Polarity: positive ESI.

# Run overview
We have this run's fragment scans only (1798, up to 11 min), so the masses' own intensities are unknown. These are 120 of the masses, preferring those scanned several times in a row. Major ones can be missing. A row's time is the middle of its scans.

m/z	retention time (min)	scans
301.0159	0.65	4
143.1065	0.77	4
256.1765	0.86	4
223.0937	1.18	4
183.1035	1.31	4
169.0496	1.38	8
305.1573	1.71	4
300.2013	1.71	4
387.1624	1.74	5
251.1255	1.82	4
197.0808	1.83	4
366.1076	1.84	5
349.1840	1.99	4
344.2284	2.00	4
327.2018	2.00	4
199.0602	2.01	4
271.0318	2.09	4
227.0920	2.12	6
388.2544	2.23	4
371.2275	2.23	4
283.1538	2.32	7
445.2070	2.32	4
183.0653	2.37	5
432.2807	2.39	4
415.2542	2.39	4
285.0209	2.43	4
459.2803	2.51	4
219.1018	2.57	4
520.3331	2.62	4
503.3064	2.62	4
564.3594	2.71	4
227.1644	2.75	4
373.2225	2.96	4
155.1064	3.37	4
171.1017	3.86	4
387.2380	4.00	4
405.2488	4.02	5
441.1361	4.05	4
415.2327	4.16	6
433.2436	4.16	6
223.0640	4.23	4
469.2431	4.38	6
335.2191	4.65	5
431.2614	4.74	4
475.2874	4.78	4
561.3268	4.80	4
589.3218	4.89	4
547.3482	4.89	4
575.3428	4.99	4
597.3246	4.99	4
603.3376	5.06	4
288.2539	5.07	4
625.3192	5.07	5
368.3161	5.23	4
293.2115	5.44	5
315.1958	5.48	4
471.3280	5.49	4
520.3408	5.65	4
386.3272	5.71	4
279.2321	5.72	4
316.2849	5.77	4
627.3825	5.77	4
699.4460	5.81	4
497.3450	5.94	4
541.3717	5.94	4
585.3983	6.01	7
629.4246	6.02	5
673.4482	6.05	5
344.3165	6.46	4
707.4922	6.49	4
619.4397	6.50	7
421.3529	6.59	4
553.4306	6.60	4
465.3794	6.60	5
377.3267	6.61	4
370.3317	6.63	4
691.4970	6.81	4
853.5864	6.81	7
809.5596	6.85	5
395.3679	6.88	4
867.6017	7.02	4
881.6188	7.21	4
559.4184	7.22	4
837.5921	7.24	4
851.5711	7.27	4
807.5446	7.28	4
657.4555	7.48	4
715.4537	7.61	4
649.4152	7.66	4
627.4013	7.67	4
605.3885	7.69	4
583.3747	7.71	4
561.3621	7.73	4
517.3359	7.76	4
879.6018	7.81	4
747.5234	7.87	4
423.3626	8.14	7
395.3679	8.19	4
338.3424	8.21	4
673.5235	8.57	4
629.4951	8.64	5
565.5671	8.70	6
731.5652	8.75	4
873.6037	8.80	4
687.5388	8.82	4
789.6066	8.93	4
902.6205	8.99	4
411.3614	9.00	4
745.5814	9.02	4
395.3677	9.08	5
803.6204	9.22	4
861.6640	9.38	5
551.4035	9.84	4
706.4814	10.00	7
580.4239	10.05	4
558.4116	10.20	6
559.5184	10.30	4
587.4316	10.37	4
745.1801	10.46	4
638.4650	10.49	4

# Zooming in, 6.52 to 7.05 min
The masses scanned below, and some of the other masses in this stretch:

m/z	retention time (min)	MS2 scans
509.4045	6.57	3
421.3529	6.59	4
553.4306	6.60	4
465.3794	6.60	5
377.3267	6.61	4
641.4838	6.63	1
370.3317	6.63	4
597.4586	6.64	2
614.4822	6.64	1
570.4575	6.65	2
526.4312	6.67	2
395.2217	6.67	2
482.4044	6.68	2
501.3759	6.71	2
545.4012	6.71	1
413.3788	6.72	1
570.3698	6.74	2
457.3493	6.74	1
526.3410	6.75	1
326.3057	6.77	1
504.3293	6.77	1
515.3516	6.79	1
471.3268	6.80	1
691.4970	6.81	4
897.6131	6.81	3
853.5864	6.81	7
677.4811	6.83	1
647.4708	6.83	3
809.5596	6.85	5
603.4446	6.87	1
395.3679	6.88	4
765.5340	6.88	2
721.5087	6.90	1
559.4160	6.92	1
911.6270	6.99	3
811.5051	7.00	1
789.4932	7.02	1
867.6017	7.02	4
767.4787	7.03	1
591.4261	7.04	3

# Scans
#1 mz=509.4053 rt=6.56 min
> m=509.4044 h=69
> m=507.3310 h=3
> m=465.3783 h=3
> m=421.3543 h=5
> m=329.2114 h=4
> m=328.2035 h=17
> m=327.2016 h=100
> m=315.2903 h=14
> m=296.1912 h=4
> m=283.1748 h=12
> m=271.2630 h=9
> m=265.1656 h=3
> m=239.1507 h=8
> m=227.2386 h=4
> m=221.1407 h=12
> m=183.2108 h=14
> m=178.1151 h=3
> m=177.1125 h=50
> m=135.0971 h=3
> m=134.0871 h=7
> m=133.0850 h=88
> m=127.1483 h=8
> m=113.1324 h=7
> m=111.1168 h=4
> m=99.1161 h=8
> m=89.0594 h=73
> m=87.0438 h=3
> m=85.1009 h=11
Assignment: Ion C27H57O8+, likely [M+H]+ of C27H56O8; structure open.
Structure candidates for C27H56O8 [M+H]+, most likely first: CCCCCCCCCCCCCOCCOCCOCCOCCOCCOCCOCCO: 27%; CC(C)CCCCCCCCCCOCCOCCOCCOCCOCCOCCOCCO: 11%; something else: 62%
Assigned peaks: 85.1009 C6H13+; 99.1161 C7H15+; 113.1324 C8H17+; 127.1483 C9H19+; 183.2108 C13H27+; 271.2630 C17H35O2+; 283.1748 C12H27O7+; 315.2903 C19H39O3+ (C8H18O5 lost); 327.2016 C14H31O8+ (C13H26 lost); 509.4044 C27H57O8+ precursor

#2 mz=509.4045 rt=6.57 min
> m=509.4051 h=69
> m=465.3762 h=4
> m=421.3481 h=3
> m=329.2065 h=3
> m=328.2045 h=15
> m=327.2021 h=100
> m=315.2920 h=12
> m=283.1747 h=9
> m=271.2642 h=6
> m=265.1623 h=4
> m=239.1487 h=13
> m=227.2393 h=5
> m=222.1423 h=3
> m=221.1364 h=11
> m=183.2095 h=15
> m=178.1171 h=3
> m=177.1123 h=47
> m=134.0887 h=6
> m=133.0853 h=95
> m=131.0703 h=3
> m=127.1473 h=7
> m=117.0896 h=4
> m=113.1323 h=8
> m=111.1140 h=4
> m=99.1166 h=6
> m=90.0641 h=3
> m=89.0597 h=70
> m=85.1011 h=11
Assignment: Ion C27H57O8+, likely [M+H]+ of C27H56O8; structure open.
Structure candidates for C27H56O8 [M+H]+, most likely first: CCCCCCCCCCCCCOCCOCCOCCOCCOCCOCCOCCO: 27%; CC(C)CCCCCCCCCCOCCOCCOCCOCCOCCOCCOCCO: 11%; something else: 62%
Assigned peaks: 85.1011 C6H13+; 99.1166 C7H15+; 113.1323 C8H17+; 127.1473 C9H19+; 239.1487 C10H23O6+; 271.2642 C17H35O2+; 283.1747 C12H27O7+; 327.2021 C14H31O8+ (C13H26 lost); 509.4051 C27H57O8+ precursor

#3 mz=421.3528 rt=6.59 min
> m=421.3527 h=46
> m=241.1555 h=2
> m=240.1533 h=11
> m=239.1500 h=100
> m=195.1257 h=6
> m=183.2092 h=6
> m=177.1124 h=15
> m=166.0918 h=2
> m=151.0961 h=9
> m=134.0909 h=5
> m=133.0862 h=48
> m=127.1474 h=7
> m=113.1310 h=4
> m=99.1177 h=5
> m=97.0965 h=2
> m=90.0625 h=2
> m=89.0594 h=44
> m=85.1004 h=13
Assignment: Ion C23H49O6+, likely [M+H]+ of C23H48O6; structure open. This scan alone may not settle the call.
Structure candidates for C23H48O6 [M+H]+, most likely first: 2-[2-[2-[2-(2-tridecoxyethoxy)ethoxy]ethoxy]ethoxy]ethanol, CCCCCCCCCCCCCOCCOCCOCCOCCOCCO: 34%; CCCCCCCOCCOCCOCCOCCOCCOCCCCCC: 3%; CCCCCCCCOCCOCCOCCOCCOCCOCCCCC: 3%; CCCCCCCCC(CCCC)OCCOCCOCCOCCOCCO: 3%; something else: 57%
Assigned peaks: 85.1004 C6H13+; 99.1177 C7H15+; 127.1474 C9H19+; 151.0961 C6H15O4+; 421.3527 C23H49O6+ precursor

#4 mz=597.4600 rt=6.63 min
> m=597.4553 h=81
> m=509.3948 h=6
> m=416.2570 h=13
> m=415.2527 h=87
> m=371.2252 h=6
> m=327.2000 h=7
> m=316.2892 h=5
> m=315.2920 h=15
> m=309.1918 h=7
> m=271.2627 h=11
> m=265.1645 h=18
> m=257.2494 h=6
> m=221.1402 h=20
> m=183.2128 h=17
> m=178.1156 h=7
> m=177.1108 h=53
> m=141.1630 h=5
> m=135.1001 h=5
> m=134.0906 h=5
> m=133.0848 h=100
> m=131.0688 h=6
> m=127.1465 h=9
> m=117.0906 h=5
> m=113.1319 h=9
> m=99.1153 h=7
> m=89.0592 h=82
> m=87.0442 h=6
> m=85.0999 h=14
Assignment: Ion C31H65O10+, likely [M+H]+ of C31H64O10; structure open. Likely class: Organooxygen compounds.
Structure candidates for C31H64O10 [M+H]+, most likely first: CCCCCCCCCCCCCOCCOCCOCCOCCOCCOCCOCCOCCOCCO: 35%; CCCCCCCCCCC(C)COCCOCCOCCOCCOCCOCCOCCOCCOCCO: 4%; CC(C)CCCCCCCCCCOCCOCCOCCOCCOCCOCCOCCOCCOCCO: 4%; CCCCCCCC(CCCCC)OCCOCCOCCOCCOCCOCCOCCOCCOCCO: 3%; something else: 54%
Assigned peaks: 87.0442 C4H7O2+; 89.0592 C4H9O2+; 113.1319 C8H17+; 117.0906 C6H13O2+; 133.0848 C6H13O3+; 141.1630 C10H21+; 265.1645 C12H25O6+; 271.2627 C17H35O2+; 309.1918 C14H29O7+; 327.2000 C14H31O8+; 415.2527 C18H39O10+ (C13H26 lost); 597.4553 C31H65O10+ precursor

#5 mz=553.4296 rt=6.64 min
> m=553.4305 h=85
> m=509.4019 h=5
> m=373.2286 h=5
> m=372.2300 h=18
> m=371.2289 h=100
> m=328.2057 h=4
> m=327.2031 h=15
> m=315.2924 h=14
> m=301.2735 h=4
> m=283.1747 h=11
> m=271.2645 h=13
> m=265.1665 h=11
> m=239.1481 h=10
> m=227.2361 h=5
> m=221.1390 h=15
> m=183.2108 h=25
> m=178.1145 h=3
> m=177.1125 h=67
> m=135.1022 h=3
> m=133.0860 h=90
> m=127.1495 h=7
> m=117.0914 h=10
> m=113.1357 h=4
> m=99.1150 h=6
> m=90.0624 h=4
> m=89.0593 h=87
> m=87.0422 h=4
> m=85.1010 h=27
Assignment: Ion C29H61O9+, likely [M+H]+ of C29H60O9; structure open. Likely class: Organooxygen compounds.
Structure candidates for C29H60O9 [M+H]+, most likely first: CCCCCCCCCCCCCOCCOCCOCCOCCOCCOCCOCCOCCO: 36%; CC(C)CCCCCCCCCCOCCOCCOCCOCCOCCOCCOCCOCCO: 5%; something else: 59%
Assigned peaks: 85.1010 C6H13+; 89.0593 C4H9O2+; 117.0914 C6H13O2+; 133.0860 C6H13O3+; 177.1125 C8H17O4+; 183.2108 C13H27+; 221.1390 C10H21O5+; 227.2361 C15H31O+; 239.1481 C10H23O6+; 283.1747 C12H27O7+; 301.2735 C18H37O3+; 509.4019 C27H57O8+ (C2H4O lost); 553.4305 C29H61O9+ precursor

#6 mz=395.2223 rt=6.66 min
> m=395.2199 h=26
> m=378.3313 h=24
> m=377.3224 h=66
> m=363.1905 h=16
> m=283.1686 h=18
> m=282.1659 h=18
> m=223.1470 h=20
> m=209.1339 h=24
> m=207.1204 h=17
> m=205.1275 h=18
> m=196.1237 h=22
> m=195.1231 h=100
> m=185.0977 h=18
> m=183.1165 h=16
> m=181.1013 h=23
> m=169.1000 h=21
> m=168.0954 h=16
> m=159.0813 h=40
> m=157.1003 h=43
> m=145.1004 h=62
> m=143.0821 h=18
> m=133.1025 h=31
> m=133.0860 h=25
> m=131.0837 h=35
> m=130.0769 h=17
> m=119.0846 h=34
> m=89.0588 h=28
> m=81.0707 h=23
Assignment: The ion is C25H31O4+. This scan alone may not settle the call.

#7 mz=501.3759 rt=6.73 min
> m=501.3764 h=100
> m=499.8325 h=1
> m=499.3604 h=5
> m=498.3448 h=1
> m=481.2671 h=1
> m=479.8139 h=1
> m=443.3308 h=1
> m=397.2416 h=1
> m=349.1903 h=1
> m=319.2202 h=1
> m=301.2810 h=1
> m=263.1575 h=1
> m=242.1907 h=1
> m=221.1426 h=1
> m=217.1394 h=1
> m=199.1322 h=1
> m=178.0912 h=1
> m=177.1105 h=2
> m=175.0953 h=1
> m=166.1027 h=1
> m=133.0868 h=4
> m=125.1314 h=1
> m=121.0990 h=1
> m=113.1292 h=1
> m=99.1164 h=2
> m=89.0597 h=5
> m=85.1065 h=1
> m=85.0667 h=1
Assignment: Ion formula probably C26H54NaO7+.

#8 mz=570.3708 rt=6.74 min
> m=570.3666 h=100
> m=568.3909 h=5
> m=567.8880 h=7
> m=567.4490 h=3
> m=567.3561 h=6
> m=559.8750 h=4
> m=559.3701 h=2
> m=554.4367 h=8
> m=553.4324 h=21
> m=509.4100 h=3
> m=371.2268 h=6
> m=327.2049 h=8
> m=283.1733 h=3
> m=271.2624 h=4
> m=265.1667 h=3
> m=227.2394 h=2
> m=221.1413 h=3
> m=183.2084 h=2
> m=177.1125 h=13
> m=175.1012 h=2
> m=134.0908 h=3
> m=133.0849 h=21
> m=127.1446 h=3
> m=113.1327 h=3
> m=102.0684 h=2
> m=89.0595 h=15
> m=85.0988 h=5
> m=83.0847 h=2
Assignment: Fragments with one fitting formula: 113.1327 C8H17+, 89.0595 C4H9O2+, 83.0847 C6H11+.

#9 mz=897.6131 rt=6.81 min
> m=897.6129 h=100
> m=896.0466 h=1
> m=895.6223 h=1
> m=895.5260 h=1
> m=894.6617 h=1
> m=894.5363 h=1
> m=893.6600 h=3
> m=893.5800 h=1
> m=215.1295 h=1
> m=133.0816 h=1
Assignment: Ion formula probably C44H90NaO16+. This ion alone may not settle the call.

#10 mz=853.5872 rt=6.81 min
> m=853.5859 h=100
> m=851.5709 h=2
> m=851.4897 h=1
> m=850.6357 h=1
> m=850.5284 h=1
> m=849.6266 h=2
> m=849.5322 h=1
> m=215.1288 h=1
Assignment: Ion formula probably C42H86NaO15+. This ion alone may not settle the call.

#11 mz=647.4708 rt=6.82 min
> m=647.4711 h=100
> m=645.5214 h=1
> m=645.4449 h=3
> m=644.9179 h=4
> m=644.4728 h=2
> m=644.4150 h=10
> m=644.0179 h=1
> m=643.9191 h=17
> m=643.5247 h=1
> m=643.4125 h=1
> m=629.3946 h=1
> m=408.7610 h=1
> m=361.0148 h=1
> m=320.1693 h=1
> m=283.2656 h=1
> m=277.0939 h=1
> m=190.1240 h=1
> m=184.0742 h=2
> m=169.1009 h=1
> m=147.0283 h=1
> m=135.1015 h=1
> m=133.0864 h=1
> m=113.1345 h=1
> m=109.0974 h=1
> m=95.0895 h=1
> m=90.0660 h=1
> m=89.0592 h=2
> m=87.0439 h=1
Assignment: Fragments with one fitting formula: 169.1009 C13H13+, 133.0864 C6H13O3+, 89.0592 C4H9O2+, 87.0439 C4H7O2+.

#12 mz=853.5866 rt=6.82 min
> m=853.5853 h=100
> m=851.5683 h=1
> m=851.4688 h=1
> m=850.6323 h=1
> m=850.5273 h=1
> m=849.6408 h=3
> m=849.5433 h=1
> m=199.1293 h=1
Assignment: Ion formula probably C42H86NaO15+. This ion alone may not settle the call.

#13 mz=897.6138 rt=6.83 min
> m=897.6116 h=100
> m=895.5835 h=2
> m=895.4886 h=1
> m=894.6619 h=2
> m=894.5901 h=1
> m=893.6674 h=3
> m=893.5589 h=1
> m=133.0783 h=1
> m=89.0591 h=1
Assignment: Ion formula probably C44H90NaO16+. This ion alone may not settle the call.

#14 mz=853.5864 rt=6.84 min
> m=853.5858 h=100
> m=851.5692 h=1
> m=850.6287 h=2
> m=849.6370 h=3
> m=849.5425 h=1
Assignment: Ion formula probably C42H86NaO15+. This ion alone may not settle the call.

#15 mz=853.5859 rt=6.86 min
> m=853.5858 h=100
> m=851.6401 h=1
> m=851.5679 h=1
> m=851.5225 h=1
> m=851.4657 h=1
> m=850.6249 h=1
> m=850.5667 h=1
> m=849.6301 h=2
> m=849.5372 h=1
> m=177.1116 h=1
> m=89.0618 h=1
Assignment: Ion formula probably C42H86NaO15+. This ion alone may not settle the call.

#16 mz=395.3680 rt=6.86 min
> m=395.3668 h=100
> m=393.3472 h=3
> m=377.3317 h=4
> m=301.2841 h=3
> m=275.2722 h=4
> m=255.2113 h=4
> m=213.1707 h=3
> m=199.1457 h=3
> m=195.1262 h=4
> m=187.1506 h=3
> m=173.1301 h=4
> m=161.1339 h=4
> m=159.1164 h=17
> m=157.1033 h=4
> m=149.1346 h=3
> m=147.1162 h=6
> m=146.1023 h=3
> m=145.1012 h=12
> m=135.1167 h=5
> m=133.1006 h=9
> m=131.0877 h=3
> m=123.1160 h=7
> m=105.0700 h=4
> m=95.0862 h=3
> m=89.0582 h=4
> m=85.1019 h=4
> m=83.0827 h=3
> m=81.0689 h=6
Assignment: Ion formula probably C29H47+. Likely class: Steroids and steroid derivatives.
Structure candidates, most likely first: Ikshusterol, CCC(CCC(C)C1CCC2C3C(O)C=C4CC(O)CCC4(C)C3CCC12C)C(C)C as [M+H-2H2O]+: 19%; Stigmast-4-ene-3,6-diol, CCC(CCC(C)C1CCC2C3CC(O)C4=CC(O)CCC4(C)C3CCC12C)C(C)C as [M+H-2H2O]+: 4%; CCC(CCC(C)C1CCC2C3C=CC4=CC=CCC4(C)C3CCC12C)C(C)C as [M+H]+: 4%; something else: 73%
Assigned peaks: 81.0689 C6H9+; 85.1019 C6H13+; 95.0862 C7H11+; 105.0700 C8H9+; 123.1160 C9H15+; 133.1006 C10H13+; 135.1167 C10H15+; 145.1012 C11H13+; 147.1162 C11H15+; 159.1164 C12H15+; 255.2113 C19H27+ (C10H20 lost); 275.2722 C20H35+ (C9H12 lost); 395.3668 C29H47+ precursor

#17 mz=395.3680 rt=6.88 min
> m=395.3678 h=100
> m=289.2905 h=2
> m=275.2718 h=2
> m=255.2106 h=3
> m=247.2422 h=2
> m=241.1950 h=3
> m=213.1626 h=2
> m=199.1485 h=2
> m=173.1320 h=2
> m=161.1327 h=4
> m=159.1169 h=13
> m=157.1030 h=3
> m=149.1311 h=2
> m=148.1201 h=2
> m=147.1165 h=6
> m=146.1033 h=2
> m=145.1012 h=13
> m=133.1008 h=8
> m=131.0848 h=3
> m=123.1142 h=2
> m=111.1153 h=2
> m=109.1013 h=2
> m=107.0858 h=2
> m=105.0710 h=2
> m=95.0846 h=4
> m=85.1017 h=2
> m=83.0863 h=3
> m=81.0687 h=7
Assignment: Ion formula probably C29H47+. Likely class: Steroids and steroid derivatives.
Structure candidates, most likely first: Ikshusterol, CCC(CCC(C)C1CCC2C3C(O)C=C4CC(O)CCC4(C)C3CCC12C)C(C)C as [M+H-2H2O]+: 19%; Stigmast-4-ene-3,6-diol, CCC(CCC(C)C1CCC2C3CC(O)C4=CC(O)CCC4(C)C3CCC12C)C(C)C as [M+H-2H2O]+: 4%; CCC(CCC(C)C1CCC2C3C=CC4=CC=CCC4(C)C3CCC12C)C(C)C as [M+H]+: 4%; something else: 73%
Assigned peaks: 83.0863 C6H11+; 85.1017 C6H13+; 95.0846 C7H11+; 107.0858 C8H11+; 109.1013 C8H13+; 131.0848 C10H11+; 133.1008 C10H13+; 145.1012 C11H13+; 147.1165 C11H15+; 159.1169 C12H15+; 161.1327 C12H17+; 173.1320 C13H17+; 199.1485 C15H19+ (C14H28 lost); 213.1626 C16H21+ (C13H26 lost); 241.1950 C18H25+ (C11H22 lost); 247.2422 C18H31+ (C11H16 lost); 255.2106 C19H27+ (C10H20 lost); 275.2718 C20H35+ (C9H12 lost); 395.3678 C29H47+ precursor

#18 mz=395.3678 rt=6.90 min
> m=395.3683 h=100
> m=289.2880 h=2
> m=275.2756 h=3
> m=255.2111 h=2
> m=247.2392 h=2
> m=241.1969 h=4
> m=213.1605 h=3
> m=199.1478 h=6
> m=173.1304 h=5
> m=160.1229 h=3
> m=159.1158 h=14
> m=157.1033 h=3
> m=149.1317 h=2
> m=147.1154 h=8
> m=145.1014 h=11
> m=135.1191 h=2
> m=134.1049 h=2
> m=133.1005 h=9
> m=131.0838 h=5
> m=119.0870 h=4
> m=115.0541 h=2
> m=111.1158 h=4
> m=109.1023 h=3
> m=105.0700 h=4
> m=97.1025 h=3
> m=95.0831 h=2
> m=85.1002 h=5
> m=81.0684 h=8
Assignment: The ion is C29H47+. This scan alone may not settle the call.
Assigned peaks: 85.1002 C6H13+; 105.0700 C8H9+; 111.1158 C8H15+; 115.0541 C9H7+; 133.1005 C10H13+; 145.1014 C11H13+; 149.1317 C11H17+; 159.1158 C12H15+; 199.1478 C15H19+ (C14H28 lost); 255.2111 C19H27+ (C10H20 lost); 289.2880 C21H37+ (C8H10 lost); 395.3683 C29H47+ precursor

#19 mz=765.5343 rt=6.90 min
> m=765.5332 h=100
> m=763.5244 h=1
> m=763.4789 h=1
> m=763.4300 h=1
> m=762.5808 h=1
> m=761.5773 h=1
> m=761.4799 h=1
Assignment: Ion formula probably C38H78NaO13+. This ion alone may not settle the call.

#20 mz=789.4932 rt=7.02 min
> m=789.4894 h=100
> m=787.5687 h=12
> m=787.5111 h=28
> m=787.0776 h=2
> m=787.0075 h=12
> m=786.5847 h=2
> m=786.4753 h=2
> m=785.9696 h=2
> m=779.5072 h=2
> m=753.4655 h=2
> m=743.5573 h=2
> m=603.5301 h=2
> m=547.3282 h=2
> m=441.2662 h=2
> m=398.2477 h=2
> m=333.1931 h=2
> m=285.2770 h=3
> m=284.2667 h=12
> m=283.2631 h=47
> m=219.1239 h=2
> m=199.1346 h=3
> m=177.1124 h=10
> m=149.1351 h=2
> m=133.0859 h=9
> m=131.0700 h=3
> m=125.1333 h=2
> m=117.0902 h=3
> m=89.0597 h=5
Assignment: Fragments with one fitting formula: 133.0859 C6H13O3+, 131.0700 C6H11O3+, 89.0597 C4H9O2+.

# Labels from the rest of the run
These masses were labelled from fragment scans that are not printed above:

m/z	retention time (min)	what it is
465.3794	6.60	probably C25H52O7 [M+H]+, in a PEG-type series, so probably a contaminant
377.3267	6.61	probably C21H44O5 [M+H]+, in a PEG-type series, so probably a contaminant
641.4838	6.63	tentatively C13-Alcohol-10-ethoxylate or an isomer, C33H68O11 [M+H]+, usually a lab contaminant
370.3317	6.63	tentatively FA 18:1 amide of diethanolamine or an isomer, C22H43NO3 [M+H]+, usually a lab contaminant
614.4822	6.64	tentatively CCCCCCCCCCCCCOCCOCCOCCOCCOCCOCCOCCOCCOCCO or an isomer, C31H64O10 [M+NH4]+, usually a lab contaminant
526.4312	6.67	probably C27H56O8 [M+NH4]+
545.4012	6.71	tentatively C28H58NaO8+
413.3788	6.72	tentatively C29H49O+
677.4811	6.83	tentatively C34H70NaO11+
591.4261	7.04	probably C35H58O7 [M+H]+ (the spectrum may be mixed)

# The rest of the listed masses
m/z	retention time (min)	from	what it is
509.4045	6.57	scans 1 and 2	probably C27H56O8 [M+H]+, in a PEG-type series, so probably a contaminant
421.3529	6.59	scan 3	probably C23H48O6 [M+H]+, in a PEG-type series, so probably a contaminant
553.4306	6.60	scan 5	probably C29H60O9 [M+H]+, in a PEG-type series, so probably a contaminant
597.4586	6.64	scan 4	probably C31H64O10 [M+H]+, in a PEG-type series, so probably a contaminant
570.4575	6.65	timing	probably [M+NH4]+ of the molecule that gives 553.4306 (C29H60O9), in a PEG-type series, so probably a contaminant
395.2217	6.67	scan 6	probably C25H31O4+
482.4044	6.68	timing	probably [M+NH4]+ of the molecule that gives 465.3794 (C25H52O7), in a PEG-type series, so probably a contaminant
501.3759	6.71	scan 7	tentatively C26H54NaO7+
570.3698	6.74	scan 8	not assigned
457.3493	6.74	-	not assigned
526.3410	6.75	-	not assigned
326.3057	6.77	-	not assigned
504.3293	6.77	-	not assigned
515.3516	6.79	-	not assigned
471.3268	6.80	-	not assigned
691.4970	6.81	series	probably an ethoxylated polymer, one of a series 44.026 Da apart in neutral mass
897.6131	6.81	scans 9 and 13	tentatively C44H90NaO16+
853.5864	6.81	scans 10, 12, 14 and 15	tentatively C42H86NaO15+
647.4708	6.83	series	probably an ethoxylated polymer, one of a series 44.026 Da apart in neutral mass
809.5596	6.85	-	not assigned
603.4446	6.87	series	probably an ethoxylated polymer, one of a series 44.026 Da apart in neutral mass
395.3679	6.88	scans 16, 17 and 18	tentatively C29H47+
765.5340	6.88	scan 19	tentatively C38H78NaO13+
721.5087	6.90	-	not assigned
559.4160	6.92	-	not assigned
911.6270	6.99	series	probably an ethoxylated polymer, one of a series 44.026 Da apart in neutral mass
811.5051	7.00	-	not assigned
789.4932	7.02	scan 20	not assigned
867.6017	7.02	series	probably an ethoxylated polymer, one of a series 44.026 Da apart in neutral mass
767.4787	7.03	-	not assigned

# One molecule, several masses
- At 6.60 min, 2 masses probably come from one molecule, C29H60O9, in a PEG-type series, so probably a contaminant: 553.4306 [M+H]+ and 570.4575 [M+NH4]+.
- At 6.60 min, 2 masses probably come from one molecule, C25H52O7, in a PEG-type series, so probably a contaminant: 465.3794 [M+H]+ and 482.4044 [M+NH4]+.